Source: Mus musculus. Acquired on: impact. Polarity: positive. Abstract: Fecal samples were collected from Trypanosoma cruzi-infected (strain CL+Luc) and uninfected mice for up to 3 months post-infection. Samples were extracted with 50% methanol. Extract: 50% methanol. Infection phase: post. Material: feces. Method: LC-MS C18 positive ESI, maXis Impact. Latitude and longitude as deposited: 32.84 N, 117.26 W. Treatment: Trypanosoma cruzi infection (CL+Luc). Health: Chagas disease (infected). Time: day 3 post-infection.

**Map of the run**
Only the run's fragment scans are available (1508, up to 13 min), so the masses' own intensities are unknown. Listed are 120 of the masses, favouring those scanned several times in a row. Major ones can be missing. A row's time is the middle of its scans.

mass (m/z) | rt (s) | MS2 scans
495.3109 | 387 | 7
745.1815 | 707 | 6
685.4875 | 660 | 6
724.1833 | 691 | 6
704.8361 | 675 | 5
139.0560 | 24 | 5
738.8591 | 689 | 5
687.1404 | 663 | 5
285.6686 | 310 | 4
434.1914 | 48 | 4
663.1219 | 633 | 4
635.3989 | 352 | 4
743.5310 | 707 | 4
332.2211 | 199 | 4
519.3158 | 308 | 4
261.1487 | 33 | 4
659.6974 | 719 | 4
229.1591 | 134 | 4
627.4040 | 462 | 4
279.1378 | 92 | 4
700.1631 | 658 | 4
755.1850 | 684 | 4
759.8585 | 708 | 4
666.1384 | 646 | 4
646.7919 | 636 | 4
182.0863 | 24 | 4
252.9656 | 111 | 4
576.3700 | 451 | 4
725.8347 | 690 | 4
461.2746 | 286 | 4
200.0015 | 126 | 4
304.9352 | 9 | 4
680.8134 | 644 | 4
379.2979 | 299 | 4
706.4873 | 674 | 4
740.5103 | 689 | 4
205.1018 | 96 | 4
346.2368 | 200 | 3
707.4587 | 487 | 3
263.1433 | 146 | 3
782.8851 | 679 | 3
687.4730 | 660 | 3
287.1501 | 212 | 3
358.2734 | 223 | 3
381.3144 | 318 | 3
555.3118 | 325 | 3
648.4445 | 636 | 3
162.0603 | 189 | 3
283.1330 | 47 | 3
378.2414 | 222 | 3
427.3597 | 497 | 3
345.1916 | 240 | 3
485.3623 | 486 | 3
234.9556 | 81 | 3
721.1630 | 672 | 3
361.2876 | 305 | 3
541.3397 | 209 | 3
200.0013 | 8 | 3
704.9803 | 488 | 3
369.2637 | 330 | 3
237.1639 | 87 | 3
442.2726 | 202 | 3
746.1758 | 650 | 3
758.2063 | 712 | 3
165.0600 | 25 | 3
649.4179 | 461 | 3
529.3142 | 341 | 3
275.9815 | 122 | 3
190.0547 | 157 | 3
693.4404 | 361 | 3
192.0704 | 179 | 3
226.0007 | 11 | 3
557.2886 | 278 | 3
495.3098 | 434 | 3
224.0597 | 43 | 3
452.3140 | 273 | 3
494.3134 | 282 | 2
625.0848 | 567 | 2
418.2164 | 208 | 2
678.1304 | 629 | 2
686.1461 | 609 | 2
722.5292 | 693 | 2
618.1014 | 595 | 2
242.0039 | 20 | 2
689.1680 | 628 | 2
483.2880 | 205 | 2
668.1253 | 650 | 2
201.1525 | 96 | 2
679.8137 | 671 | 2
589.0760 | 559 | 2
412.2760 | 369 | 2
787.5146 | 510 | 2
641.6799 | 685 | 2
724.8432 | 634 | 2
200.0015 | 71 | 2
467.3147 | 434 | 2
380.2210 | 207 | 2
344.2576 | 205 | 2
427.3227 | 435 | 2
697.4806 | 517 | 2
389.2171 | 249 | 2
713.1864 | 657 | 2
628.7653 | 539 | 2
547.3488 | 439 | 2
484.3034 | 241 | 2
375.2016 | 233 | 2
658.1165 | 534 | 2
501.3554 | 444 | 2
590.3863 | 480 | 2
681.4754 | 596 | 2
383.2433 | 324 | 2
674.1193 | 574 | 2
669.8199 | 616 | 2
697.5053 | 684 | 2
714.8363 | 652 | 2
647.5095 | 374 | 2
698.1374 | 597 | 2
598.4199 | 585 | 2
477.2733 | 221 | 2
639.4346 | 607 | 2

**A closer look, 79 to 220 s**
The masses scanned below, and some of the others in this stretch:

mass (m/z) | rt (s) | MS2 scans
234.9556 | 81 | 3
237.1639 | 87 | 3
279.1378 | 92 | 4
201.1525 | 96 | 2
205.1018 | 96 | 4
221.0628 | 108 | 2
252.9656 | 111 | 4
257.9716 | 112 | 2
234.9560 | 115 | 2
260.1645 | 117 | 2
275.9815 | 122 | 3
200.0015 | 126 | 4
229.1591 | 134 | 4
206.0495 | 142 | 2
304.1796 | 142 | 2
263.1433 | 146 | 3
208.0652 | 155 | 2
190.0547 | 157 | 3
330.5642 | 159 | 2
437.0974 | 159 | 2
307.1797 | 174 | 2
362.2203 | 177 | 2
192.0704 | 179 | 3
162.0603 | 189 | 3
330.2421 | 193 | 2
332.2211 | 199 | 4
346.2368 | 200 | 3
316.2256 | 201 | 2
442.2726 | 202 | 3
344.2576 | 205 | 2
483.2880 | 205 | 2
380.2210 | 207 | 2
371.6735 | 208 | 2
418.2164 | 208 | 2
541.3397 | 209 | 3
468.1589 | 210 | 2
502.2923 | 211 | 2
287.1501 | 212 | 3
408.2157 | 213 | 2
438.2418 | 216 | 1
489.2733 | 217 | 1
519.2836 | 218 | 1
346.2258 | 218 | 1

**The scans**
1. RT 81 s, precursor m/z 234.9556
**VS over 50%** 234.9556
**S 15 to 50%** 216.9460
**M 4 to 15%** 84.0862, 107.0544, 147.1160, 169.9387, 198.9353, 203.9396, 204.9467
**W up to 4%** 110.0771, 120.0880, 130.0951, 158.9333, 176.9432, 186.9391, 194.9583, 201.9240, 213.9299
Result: Likely inorganic or metal-containing ion. (p = 0.80)

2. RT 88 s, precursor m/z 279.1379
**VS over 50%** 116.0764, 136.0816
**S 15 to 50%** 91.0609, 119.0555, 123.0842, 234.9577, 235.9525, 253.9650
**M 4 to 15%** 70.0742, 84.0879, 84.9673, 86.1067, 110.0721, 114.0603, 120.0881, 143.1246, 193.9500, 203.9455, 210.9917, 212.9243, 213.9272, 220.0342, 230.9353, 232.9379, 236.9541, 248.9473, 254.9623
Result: Best ion formula, uncertain: C14H19N2O4+. This scan alone may not settle the call. Some main peaks are unassigned, so the spectrum may be mixed.

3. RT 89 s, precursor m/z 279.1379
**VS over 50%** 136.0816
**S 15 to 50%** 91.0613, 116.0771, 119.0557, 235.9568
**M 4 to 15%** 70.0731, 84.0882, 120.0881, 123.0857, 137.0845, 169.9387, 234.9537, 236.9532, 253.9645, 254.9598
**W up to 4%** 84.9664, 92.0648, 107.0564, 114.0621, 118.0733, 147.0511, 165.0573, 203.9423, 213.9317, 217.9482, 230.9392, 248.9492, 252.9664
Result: Best ion formula, uncertain: C14H19N2O4+. This scan alone may not settle the call. Some main peaks are unassigned, so the spectrum may be mixed.

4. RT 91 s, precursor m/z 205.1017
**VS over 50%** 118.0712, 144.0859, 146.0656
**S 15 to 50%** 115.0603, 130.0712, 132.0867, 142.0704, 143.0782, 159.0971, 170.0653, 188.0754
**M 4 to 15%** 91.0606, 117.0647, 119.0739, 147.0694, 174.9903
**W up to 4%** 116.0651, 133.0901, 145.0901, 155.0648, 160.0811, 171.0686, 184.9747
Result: Mass differences fit NH3 to 188.0754, H2O + NH3 to 170.0653, CH2O2 to 159.0971. Formula: undetermined. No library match.

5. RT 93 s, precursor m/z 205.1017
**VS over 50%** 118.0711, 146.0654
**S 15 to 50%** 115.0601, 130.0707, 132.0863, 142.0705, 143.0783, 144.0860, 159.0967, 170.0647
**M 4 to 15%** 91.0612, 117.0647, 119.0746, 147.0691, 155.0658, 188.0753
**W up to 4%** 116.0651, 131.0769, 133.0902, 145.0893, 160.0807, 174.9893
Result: Mass differences fit NH3 to 188.0753, H2O + NH3 to 170.0647, CH2O2 to 159.0967, C2H5NO2 to 130.0707. Formula: undetermined. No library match.

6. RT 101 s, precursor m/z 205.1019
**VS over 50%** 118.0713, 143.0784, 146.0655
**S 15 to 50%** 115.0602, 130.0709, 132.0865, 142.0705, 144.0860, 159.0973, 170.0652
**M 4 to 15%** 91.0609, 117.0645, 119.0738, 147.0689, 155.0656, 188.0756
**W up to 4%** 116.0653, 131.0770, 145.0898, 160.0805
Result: Mass differences fit NH3 to 188.0756, H2O + NH3 to 170.0652, CH2O2 to 159.0973, C2H5NO2 to 130.0709. Formula: undetermined. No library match.

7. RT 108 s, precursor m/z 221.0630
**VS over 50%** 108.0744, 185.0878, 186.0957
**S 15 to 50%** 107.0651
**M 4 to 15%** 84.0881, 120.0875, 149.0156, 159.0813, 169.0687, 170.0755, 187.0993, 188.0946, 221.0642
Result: Best ion formula, uncertain: C9H15Cl2N2+. This scan alone may not settle the call. Some main peaks are unassigned, so the spectrum may be mixed.

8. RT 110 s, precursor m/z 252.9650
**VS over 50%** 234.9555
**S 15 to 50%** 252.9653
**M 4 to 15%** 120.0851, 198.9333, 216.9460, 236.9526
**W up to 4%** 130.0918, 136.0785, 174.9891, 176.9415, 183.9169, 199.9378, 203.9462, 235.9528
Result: Likely inorganic or metal-containing ion. (p = 0.80)

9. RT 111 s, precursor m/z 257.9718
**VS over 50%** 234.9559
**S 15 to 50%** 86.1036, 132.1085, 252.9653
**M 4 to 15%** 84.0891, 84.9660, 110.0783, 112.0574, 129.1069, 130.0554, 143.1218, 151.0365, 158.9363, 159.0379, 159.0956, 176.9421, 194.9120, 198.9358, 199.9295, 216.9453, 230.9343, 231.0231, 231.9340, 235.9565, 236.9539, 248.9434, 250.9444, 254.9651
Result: Likely inorganic or metal-containing ion. (p = 0.80)

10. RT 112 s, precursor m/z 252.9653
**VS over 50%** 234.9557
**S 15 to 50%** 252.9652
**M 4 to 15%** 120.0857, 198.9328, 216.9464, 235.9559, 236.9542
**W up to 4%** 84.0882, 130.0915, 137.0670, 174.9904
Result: Likely inorganic or metal-containing ion. (p = 0.80)

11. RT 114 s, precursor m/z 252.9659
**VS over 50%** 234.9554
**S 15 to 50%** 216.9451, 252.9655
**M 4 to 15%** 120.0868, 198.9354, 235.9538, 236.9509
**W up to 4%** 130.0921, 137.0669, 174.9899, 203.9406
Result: Likely inorganic or metal-containing ion. (p = 0.80)

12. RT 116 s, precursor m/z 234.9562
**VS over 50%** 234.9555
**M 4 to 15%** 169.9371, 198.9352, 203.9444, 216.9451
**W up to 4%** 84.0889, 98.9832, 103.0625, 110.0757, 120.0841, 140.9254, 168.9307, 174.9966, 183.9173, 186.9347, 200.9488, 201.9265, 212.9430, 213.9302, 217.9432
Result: Likely inorganic or metal-containing ion. (p = 0.80)

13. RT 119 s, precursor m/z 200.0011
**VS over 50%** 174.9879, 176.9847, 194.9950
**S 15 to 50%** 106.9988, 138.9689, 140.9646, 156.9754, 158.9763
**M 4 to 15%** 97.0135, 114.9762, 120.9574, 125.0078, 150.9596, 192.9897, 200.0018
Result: Likely inorganic or metal-containing ion. (p = 0.80)

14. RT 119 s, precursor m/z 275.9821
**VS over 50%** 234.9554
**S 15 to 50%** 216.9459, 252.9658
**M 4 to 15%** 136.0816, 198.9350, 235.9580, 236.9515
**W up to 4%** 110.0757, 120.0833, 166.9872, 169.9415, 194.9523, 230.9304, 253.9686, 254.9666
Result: Likely inorganic or metal-containing ion. (p = 0.80)

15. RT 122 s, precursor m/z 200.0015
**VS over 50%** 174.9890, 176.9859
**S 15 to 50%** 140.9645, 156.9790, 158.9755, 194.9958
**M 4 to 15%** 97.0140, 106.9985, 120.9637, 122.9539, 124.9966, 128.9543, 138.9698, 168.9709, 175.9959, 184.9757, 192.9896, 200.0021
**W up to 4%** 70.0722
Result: Likely inorganic or metal-containing ion. (p = 0.80)

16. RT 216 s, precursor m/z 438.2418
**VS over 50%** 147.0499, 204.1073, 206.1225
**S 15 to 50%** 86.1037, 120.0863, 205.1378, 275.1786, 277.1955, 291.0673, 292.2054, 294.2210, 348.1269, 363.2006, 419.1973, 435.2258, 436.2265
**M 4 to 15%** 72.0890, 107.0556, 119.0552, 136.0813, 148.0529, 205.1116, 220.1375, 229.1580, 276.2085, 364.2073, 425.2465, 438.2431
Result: Best ion formula, uncertain: C25H32N3O4+. Some main peaks are unassigned, so the spectrum may be mixed.

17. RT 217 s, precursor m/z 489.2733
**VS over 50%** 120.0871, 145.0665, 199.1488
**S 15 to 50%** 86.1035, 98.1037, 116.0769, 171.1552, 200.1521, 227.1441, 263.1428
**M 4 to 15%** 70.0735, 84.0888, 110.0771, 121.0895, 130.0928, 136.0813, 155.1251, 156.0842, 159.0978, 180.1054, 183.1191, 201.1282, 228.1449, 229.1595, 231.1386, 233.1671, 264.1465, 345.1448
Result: Best ion formula, uncertain: C25H37N4O6+. (p = 0.64).
Fragment ions: 145.0665 C10H9O+ | 183.1191 C14H15+ | 199.1488 C15H19+ | 201.1282 C14H17O+ | 227.1441 C16H19O+ | 229.1595 C16H21O+ | 231.1386 C15H19O2+ | 233.1671 C14H21N2O+ | 345.1448 C18H21N2O5+

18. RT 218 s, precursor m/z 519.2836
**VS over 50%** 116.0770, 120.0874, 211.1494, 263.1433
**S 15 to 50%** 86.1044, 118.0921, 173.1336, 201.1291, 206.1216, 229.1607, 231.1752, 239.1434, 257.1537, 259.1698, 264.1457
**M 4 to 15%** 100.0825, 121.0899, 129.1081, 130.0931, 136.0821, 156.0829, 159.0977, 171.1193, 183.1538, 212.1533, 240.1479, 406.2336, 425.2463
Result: Likely formula C26H38N4O7 ([M+H]+, ion C26H39N4O7+). (p = 0.90). Likely class: Carboxylic acids and derivatives.
Fragment ions: 156.0829 C11H10N+ | 171.1193 C13H15+ | 173.1336 C13H17+ | 201.1291 C14H17O+ | 211.1494 C16H19+ | 229.1607 C16H21O+ | 231.1752 C16H23O+ | 239.1434 C17H19O+ | 259.1698 C17H23O2+ | 406.2336 C21H32N3O5+ | 425.2463 C25H33N2O4+

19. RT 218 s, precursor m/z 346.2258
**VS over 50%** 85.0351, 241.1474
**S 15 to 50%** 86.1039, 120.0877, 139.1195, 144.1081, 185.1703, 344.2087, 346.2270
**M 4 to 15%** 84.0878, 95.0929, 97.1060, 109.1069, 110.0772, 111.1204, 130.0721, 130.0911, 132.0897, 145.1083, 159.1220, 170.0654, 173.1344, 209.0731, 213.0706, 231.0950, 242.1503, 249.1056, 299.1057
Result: Best ion formula, uncertain: C17H32NO6+. Some main peaks are unassigned, so the spectrum may be mixed.

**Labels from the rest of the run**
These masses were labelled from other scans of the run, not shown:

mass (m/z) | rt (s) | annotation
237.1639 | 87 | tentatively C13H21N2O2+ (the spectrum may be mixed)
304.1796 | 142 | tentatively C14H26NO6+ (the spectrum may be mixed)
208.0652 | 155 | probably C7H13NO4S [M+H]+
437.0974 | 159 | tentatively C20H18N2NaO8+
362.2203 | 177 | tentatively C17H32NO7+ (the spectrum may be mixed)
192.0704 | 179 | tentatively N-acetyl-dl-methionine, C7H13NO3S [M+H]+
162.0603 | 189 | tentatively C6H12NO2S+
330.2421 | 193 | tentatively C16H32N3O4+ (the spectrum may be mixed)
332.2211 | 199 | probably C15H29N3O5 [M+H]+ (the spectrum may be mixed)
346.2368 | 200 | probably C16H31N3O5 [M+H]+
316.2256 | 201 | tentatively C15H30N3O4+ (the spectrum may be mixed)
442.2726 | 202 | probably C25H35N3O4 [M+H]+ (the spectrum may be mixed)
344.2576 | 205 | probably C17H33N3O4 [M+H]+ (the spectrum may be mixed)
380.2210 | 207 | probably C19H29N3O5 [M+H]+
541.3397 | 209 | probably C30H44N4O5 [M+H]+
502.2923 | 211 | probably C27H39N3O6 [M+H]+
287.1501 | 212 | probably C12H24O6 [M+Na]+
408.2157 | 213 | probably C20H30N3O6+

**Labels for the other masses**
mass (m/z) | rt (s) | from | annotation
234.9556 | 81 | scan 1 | probably an inorganic or metal-containing ion
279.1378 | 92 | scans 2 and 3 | tentatively C14H19N2O4+ (the spectrum may be mixed)
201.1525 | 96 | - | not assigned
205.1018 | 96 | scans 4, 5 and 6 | not assigned
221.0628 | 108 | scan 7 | tentatively C9H15Cl2N2+ (the spectrum may be mixed)
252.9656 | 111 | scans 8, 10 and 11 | probably an inorganic or metal-containing ion
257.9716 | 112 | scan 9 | probably an inorganic or metal-containing ion
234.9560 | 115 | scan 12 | probably an inorganic or metal-containing ion
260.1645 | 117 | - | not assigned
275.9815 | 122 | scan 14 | probably an inorganic or metal-containing ion
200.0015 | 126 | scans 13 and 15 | probably an inorganic or metal-containing ion
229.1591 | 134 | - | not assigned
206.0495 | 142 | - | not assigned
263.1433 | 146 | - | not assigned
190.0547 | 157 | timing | probably [M+H-H2O]+ of the molecule that gives 208.0652 (C7H13NO4S)
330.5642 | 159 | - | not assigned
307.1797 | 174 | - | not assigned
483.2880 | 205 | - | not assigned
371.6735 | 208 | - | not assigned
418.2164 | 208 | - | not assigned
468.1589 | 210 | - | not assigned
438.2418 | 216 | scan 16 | tentatively C25H32N3O4+ (the spectrum may be mixed)
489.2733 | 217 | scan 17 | tentatively C25H37N4O6+
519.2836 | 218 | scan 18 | probably C26H38N4O7 [M+H]+
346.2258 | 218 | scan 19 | tentatively C17H32NO6+ (the spectrum may be mixed)

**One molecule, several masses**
- At 155 s, 2 masses probably come from one molecule, C7H13NO4S: 208.0652 [M+H]+ and 190.0547 [M+H-H2O]+.